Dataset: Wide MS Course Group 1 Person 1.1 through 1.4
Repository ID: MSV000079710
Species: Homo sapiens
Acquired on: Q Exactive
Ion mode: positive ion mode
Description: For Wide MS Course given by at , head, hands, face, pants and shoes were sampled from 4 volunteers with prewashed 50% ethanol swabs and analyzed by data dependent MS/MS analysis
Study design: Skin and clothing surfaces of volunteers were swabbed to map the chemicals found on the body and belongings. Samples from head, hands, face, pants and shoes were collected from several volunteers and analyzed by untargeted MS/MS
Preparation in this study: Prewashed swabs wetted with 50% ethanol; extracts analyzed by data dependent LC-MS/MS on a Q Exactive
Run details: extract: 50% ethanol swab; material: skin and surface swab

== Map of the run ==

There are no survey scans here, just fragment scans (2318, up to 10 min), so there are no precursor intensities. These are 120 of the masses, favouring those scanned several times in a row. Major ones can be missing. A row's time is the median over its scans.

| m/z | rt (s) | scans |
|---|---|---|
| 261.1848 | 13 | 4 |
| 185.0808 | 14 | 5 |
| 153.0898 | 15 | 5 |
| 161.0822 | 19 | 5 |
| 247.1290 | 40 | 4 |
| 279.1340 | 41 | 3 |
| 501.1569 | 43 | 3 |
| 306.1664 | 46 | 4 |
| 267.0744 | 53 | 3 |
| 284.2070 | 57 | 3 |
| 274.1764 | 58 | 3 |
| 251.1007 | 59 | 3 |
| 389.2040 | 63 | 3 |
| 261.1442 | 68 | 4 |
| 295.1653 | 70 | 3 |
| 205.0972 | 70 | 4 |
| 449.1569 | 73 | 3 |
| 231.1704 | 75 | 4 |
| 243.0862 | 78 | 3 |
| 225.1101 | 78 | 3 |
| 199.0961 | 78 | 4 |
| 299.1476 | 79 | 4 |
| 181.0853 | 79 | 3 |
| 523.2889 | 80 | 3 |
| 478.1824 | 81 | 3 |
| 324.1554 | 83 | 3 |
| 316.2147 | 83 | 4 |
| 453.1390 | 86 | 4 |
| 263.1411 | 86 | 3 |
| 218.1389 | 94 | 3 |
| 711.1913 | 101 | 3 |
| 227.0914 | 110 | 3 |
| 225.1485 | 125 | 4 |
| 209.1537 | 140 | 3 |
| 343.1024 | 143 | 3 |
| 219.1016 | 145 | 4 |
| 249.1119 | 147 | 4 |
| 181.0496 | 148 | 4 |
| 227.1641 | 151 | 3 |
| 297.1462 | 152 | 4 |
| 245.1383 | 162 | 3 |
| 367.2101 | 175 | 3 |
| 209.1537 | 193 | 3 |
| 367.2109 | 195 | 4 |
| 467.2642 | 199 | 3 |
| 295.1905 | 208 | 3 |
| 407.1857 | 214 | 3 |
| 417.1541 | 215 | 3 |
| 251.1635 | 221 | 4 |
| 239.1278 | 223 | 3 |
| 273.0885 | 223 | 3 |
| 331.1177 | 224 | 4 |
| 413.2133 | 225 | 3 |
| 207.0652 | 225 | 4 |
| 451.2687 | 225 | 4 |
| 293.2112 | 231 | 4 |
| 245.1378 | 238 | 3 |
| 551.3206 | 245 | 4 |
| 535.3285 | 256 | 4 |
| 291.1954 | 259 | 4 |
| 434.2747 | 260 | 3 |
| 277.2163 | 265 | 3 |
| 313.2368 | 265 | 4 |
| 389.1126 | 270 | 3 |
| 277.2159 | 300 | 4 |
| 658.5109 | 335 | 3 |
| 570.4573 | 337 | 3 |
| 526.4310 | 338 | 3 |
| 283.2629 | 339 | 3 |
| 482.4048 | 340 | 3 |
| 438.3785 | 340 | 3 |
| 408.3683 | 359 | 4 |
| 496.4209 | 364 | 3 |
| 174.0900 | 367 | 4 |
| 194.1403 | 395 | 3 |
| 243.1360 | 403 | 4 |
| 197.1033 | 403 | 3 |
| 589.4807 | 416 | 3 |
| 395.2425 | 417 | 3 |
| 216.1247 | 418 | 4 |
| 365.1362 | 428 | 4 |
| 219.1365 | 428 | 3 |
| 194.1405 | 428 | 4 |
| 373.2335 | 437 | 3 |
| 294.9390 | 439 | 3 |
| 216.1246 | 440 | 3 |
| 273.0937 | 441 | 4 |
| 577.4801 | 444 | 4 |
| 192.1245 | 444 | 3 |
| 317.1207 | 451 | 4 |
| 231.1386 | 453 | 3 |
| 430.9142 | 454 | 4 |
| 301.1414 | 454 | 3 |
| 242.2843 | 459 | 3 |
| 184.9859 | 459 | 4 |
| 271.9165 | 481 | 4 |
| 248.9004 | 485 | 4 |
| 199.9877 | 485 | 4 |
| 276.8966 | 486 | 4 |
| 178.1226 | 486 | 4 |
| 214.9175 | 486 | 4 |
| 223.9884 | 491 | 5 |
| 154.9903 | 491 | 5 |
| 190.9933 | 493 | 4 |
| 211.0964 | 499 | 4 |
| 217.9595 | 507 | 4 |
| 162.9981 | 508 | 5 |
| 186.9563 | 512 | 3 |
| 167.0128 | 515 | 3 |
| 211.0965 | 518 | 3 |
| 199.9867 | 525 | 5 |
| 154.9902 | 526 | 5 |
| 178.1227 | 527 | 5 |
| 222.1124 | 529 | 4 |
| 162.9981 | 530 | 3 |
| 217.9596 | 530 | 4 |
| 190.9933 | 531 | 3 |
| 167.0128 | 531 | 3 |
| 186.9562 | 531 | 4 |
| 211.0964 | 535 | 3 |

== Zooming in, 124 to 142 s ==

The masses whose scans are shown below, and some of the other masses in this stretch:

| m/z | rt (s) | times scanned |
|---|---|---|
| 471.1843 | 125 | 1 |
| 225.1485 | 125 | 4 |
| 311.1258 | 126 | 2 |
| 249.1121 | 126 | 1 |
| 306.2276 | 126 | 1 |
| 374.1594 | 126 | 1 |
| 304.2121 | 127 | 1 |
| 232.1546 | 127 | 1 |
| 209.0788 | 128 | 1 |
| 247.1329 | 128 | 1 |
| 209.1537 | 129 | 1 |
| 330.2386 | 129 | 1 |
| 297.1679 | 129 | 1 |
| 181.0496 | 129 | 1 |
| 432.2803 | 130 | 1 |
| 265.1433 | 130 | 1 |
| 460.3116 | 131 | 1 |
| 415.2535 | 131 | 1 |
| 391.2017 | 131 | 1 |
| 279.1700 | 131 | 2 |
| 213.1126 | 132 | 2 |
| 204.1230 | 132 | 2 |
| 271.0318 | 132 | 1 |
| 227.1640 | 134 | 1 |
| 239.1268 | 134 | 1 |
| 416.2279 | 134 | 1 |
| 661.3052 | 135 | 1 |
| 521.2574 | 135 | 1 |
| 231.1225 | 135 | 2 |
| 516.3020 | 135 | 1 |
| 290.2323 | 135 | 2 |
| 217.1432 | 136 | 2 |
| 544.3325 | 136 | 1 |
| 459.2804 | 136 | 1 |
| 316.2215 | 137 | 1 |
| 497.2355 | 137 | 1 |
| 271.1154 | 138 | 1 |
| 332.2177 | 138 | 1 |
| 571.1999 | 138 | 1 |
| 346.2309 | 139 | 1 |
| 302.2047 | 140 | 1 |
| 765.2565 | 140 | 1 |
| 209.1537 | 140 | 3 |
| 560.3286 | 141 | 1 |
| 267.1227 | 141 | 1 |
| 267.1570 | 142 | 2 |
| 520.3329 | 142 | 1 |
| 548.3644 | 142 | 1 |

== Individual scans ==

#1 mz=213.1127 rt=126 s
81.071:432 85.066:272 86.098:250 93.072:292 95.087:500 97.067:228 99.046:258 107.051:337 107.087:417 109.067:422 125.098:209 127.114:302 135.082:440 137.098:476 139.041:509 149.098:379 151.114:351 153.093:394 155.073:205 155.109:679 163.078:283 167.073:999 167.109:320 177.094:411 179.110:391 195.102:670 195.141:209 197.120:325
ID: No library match. No formula scored well. Neutral losses: H2O to 195.102, C5H8O4 to 81.071.

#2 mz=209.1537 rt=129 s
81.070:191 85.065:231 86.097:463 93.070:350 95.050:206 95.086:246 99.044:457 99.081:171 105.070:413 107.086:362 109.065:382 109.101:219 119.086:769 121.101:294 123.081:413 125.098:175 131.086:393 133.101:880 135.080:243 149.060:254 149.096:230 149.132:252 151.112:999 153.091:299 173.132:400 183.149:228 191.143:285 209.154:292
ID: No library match. No formula scored well. Neutral losses: H2O to 191.143, 2 H2O to 173.132, C4H8 to 153.091, C2H4O2 to 149.132. By mass alone: 149.132 C11H17+, 133.101 C10H13+, 123.081 C8H11O+, 121.101 C9H13+, 119.086 C9H11+, 109.101 C8H13+, 109.065 C7H9O+, 107.086 C8H11+, 105.070 C8H9+, 99.081 C6H11O+, 99.044 C5H7O2+, 95.086 C7H11+, 95.050 C6H7O+, 93.070 C7H9+, 86.097 C5H12N+, 85.065 C5H9O+, 81.070 C6H9+. Possible markers: 86.097 (leucine or isoleucine immonium).

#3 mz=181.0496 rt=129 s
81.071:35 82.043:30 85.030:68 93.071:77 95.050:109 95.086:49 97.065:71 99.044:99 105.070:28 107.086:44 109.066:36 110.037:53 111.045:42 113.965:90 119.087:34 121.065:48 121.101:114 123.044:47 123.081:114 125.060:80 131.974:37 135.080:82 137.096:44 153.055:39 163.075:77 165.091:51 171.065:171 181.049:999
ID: Ion formula C9H9O4+; adduct and structure open.

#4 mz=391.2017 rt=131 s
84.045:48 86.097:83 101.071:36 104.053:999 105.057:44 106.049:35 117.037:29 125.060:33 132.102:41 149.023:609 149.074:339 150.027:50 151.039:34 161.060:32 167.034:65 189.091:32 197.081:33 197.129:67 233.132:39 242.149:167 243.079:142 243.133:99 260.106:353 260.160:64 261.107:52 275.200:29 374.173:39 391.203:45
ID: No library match. Ranked ion formulas (unconfirmed): C16H31N4O5S+, score 0.25. By mass alone: 86.097 C5H12N+.

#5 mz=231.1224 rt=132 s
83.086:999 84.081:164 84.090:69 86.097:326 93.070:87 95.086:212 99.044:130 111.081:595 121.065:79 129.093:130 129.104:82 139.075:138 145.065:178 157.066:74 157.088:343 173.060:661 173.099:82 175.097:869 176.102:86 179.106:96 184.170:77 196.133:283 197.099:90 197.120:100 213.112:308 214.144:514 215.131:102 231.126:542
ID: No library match. No formula scored well. Neutral losses: H2O to 213.112. By mass alone: 111.081 C7H11O+, 99.044 C5H7O2+, 95.086 C7H11+, 93.070 C7H9+, 86.097 C5H12N+, 84.081 C5H10N+, 83.086 C6H11+. Possible markers: 86.097 (leucine or isoleucine immonium), 84.081 (lysine or pipecolate immonium).

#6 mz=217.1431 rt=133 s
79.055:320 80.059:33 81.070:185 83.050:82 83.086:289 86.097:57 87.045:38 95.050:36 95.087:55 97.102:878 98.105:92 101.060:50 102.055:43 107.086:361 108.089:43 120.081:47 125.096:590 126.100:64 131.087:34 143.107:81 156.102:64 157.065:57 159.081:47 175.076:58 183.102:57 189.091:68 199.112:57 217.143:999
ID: A weak lead: MG 8:1, C11H20O4, [M+H]+.
Peak assignments:
- 217.143 C11H21O4+ (precursor)
- 183.102 C10H15O3+
- 143.107 C8H15O2+
- 125.096 C8H13O+
- 107.086 C8H11+
- 101.060 C5H9O2+
- 97.102 C7H13+
- 95.050 C6H7O+
- 87.045 C4H7O2+
- 83.086 C6H11+
- 83.050 C5H7O+
- 81.070 C6H9+
- 79.055 C6H7+

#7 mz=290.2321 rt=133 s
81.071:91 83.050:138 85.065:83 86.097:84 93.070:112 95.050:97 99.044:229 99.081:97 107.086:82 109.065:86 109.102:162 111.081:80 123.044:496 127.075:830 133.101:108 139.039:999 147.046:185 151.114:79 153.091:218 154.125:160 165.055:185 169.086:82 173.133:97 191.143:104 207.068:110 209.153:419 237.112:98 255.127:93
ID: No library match. No formula scored well. By mass alone: 99.081 C6H11O+, 86.097 C5H12N+, 85.065 C5H9O+, 83.050 C5H7O+.

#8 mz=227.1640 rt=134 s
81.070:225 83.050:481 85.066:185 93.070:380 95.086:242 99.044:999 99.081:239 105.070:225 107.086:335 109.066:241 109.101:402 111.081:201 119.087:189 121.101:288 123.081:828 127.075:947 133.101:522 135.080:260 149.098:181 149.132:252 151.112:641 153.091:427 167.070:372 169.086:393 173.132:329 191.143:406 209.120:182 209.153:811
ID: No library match. No formula scored well. Neutral losses: H2O to 209.153, 2 H2O to 191.143, 3 H2O to 173.132. By mass alone: 149.132 C11H17+, 127.075 C7H11O2+, 123.081 C8H11O+, 121.101 C9H13+, 111.081 C7H11O+, 109.101 C8H13+, 107.086 C8H11+, 99.081 C6H11O+, 99.044 C5H7O2+, 95.086 C7H11+, 93.070 C7H9+, 83.050 C5H7O+, 81.070 C6H9+.

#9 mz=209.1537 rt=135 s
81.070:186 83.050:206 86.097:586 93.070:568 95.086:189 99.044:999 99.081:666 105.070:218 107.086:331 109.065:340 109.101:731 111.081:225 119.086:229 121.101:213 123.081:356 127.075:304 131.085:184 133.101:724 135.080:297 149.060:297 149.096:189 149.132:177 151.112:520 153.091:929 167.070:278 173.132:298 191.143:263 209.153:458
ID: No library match. No formula scored well. Neutral losses: H2O to 191.143, 2 H2O to 173.132, C4H8 to 153.091, C2H4O2 to 149.132. By mass alone: 149.132 C11H17+, 133.101 C10H13+, 127.075 C7H11O2+, 123.081 C8H11O+, 121.101 C9H13+, 119.086 C9H11+, 111.081 C7H11O+, 109.101 C8H13+, 109.065 C7H9O+, 107.086 C8H11+, 105.070 C8H9+, 99.081 C6H11O+, 99.044 C5H7O2+, 95.086 C7H11+, 93.070 C7H9+, 86.097 C5H12N+, 83.050 C5H7O+, 81.070 C6H9+. Possible markers: 86.097 (leucine or isoleucine immonium).

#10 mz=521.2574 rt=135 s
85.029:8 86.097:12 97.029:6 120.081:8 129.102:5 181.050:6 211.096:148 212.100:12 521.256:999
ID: C22H42NaO12+; most likely C22H42O12 as [M+Na]+. No structure assigned. Another ion of the same compound would help confirm this.
Peak assignments:
- 521.256 C22H42NaO12+ (precursor)
- 211.096 C11H15O4+
- 181.050 C9H9O4+
- 97.029 C5H5O2+
- 85.029 C4H5O2+

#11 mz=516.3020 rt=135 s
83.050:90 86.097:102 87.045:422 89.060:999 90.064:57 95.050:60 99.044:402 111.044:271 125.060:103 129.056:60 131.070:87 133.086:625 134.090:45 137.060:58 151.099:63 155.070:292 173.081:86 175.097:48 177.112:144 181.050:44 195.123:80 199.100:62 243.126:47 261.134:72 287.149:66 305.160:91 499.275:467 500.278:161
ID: Appears at about the same time as scan 10, and together they fit one molecule, C22H42O12, as [M+Na]+ there and [M+NH4]+ here. So this ion is probably C22H46NO12+.
Peak assignments:
- 499.275 C22H43O12+
- 261.134 C12H21O6+
- 195.123 C8H19O5+
- 181.050 C9H9O4+
- 177.112 C8H17O4+
- 175.097 C8H15O4+
- 173.081 C8H13O4+
- 155.070 C8H11O3+
- 137.060 C8H9O2+
- 133.086 C6H13O3+
- 131.070 C6H11O3+
- 125.060 C7H9O2+
- 111.044 C6H7O2+
- 99.044 C5H7O2+
- 95.050 C6H7O+
- 89.060 C4H9O2+
- 87.045 C4H7O2+
- 83.050 C5H7O+
Ranked candidates for C22H42O12 [M+NH4]+:
- OCCOCCOCCOCCOC1COC2C(OCCOCCOCCOCCO)COC12: 0.28
- O=C(CCCCC(=O)OCCOCCOCCOCCO)OCCOCCOCCOCCO: 0.06
- OCCOCCOCCOCCOCCOC1COC2C(OCCOCCOCCO)COC12 (in silico): 0.03
- not listed: 0.63

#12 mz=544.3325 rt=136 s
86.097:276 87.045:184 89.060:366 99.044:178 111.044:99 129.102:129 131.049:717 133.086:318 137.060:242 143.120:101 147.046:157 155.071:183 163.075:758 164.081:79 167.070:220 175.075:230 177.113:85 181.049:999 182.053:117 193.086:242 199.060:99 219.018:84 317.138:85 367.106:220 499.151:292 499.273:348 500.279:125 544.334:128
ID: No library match. No formula scored well. Neutral losses: C2H7N to 499.273. By mass alone: 155.071 C8H11O3+, 133.086 C6H13O3+, 129.102 C6H13N2O+, 111.044 C6H7O2+, 99.044 C5H7O2+, 89.060 C4H9O2+, 87.045 C4H7O2+, 86.097 C5H12N+. Possible markers: 133.086 (polyethylene glycol unit), 89.060 (polyethylene glycol unit), 86.097 (leucine or isoleucine immonium).

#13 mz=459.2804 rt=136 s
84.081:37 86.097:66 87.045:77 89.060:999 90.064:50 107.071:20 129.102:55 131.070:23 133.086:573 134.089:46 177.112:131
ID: decaethylene glycol, OCCOCCOCCOCCOCCOCCOCCOCCOCCOCCO; C20H42O11, [M+H]+. No standard was run. Likely class: Organooxygen compounds.
Peak assignments:
- 177.112 C8H17O4+ (*CCOCCOCCOCCO)
- 133.086 C6H13O3+ (*CCOCCOCCO)
- 89.060 C4H9O2+ (*CCOCCO)
- 87.045 C4H7O2+
Ranked candidates for C20H42O11 [M+H]+:
- decaethylene glycol, OCCOCCOCCOCCOCCOCCOCCOCCOCCOCCO: 0.90
- not listed: 0.10

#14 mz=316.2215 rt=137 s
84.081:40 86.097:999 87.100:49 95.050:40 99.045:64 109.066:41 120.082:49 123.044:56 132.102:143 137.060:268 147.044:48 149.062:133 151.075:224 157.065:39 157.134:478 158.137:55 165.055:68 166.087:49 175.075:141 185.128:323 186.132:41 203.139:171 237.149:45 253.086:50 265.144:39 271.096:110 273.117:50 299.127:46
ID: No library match. No formula scored well. By mass alone: 132.102 C6H14NO2+, 99.045 C5H7O2+, 86.097 C5H12N+. Possible markers: 86.097 (leucine or isoleucine immonium).

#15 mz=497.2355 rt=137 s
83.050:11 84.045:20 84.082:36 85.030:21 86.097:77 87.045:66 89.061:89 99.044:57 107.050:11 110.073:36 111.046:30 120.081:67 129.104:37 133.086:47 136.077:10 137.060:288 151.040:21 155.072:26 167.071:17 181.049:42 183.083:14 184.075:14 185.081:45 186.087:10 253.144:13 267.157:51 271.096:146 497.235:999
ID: Comes out with scan 13, and the two masses fit one molecule, C20H42O11, as [M+H]+ there and [M+K]+ here. From this scan alone: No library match. No formula scored well. By mass alone: 120.081 C8H10N+, 99.044 C5H7O2+, 87.045 C4H7O2+, 86.097 C5H12N+. Possible markers: 120.081 (phenylalanine immonium).

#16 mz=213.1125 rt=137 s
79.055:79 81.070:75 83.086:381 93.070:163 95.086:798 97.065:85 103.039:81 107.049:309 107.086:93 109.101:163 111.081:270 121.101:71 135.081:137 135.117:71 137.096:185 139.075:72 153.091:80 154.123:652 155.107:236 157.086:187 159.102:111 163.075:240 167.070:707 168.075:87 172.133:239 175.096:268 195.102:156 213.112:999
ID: C11H17O4+; most likely C11H16O4 as [M+H]+. No structure assigned.
Peak assignments:
- 213.112 C11H17O4+ (precursor)
- 195.102 C11H15O3+
- 175.096 C8H15O4+
- 167.070 C9H11O3+
- 163.075 C10H11O2+
- 159.102 C8H15O3+
- 157.086 C8H13O3+
- 155.107 C9H15O2+
- 153.091 C9H13O2+
- 139.075 C8H11O2+
- 137.096 C9H13O+
- 135.117 C10H15+
- 135.081 C9H11O+
- 121.101 C9H13+
- 111.081 C7H11O+
- 109.101 C8H13+
- 107.086 C8H11+
- 107.049 C7H7O+
- 103.039 C4H7O3+
- 97.065 C6H9O+
- 95.086 C7H11+
- 93.070 C7H9+
- 83.086 C6H11+
- 81.070 C6H9+
- 79.055 C6H7+
Ranked candidates for C11H16O4 [M+H]+:
- 4-(3-hydroxypropyl)-2,6-dimethoxyphenol, COc1cc(CCCO)cc(OC)c1O: 0.14
- not listed: 0.86

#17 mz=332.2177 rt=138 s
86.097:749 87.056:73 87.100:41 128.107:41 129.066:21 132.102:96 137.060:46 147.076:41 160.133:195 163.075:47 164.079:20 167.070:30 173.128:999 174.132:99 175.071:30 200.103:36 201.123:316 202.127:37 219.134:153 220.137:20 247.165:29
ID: C15H30N3O5+; most likely C15H29N3O5 as [M+H]+. No structure assigned.
Peak assignments:
- 219.134 C9H19N2O4+
- 201.123 C9H17N2O3+
- 173.128 C8H17N2O2+
- 163.075 C10H11O2+
- 160.133 C8H18NO2+
- 147.076 C5H11N2O3+
- 137.060 C8H9O2+
- 132.102 C6H14NO2+
- 128.107 C7H14NO+
- 87.056 C3H7N2O+
- 86.097 C5H12N+

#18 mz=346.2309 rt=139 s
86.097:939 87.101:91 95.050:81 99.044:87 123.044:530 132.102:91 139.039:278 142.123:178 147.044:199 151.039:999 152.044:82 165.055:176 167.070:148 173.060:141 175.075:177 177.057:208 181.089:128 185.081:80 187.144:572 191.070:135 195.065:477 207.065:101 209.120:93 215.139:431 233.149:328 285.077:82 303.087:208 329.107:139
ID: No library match. No formula scored well. By mass alone: 132.102 C6H14NO2+, 123.044 C7H7O2+, 99.044 C5H7O2+, 95.050 C6H7O+, 86.097 C5H12N+. Possible markers: 86.097 (leucine or isoleucine immonium).

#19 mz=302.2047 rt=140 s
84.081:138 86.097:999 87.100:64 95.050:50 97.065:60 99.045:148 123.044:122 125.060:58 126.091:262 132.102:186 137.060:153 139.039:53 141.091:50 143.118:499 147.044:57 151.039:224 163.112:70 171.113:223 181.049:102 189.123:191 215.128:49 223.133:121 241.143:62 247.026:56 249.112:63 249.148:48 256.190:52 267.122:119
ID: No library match. No formula scored well. By mass alone: 132.102 C6H14NO2+, 99.045 C5H7O2+, 97.065 C6H9O+, 95.050 C6H7O+, 86.097 C5H12N+, 84.081 C5H10N+. Possible markers: 86.097 (leucine or isoleucine immonium).

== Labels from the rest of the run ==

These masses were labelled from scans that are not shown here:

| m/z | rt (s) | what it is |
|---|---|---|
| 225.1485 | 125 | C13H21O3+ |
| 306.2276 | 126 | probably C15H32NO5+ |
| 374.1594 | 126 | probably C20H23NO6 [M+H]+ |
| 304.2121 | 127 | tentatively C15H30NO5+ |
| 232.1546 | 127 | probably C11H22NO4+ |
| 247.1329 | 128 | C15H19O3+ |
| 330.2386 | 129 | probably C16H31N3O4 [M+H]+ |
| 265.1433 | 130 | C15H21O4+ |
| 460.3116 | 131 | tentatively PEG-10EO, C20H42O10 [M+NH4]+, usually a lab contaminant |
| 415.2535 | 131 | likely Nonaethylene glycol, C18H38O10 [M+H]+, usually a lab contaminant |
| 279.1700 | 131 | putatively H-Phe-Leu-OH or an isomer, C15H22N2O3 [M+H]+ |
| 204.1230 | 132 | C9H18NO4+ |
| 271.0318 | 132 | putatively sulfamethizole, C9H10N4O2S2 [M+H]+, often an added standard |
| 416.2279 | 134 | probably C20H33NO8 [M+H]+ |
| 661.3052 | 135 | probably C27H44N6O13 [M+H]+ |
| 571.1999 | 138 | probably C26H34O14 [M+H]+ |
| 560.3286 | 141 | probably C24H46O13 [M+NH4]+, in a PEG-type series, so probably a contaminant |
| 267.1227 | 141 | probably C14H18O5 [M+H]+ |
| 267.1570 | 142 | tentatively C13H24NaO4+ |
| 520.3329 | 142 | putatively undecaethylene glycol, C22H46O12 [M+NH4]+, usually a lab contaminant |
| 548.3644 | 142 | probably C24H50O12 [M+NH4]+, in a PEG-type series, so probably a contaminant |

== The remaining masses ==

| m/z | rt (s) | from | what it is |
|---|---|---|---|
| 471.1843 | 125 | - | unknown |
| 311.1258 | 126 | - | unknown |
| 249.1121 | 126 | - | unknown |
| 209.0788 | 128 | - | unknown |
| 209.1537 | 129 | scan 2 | unknown |
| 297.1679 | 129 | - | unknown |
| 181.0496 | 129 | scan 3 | probably C9H9O4+ |
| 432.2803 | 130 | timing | probably [M+NH4]+ of the molecule that gives 415.2535 (likely Nonaethylene glycol), usually a lab contaminant |
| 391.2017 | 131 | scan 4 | unknown |
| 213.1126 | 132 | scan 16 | probably C11H16O4 [M+H]+ |
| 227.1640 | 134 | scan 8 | unknown |
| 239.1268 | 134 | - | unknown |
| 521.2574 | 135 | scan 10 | probably C22H42O12 [M+Na]+ |
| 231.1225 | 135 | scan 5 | unknown |
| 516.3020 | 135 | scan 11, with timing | probably [M+NH4]+ of the molecule that gives 521.2574 (C22H42O12) |
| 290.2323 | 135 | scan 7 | unknown |
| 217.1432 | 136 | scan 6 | tentatively MG 8:1, C11H20O4 [M+H]+ |
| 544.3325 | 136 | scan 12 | unknown |
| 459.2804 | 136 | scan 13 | decaethylene glycol, C20H42O11 [M+H]+, usually a lab contaminant |
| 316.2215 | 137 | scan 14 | unknown |
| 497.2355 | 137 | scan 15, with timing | probably [M+K]+ of the molecule that gives 459.2804 (decaethylene glycol), usually a lab contaminant |
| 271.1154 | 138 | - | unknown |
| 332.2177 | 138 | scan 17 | probably C15H29N3O5 [M+H]+ |
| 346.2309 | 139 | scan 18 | unknown |
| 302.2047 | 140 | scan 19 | unknown |
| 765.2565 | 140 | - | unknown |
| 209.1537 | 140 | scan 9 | unknown |

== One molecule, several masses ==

- At 131 s, 2 masses probably come from one molecule, likely Nonaethylene glycol (C18H38O10), usually a lab contaminant: 415.2535 [M+H]+ and 432.2803 [M+NH4]+.
- At 135 s, 2 masses probably come from one molecule, C22H42O12: 521.2574 [M+Na]+ and 516.3020 [M+NH4]+.
- At 136 s, 2 masses probably come from one molecule, decaethylene glycol (C20H42O11), usually a lab contaminant: 459.2804 [M+H]+ and 497.2355 [M+K]+.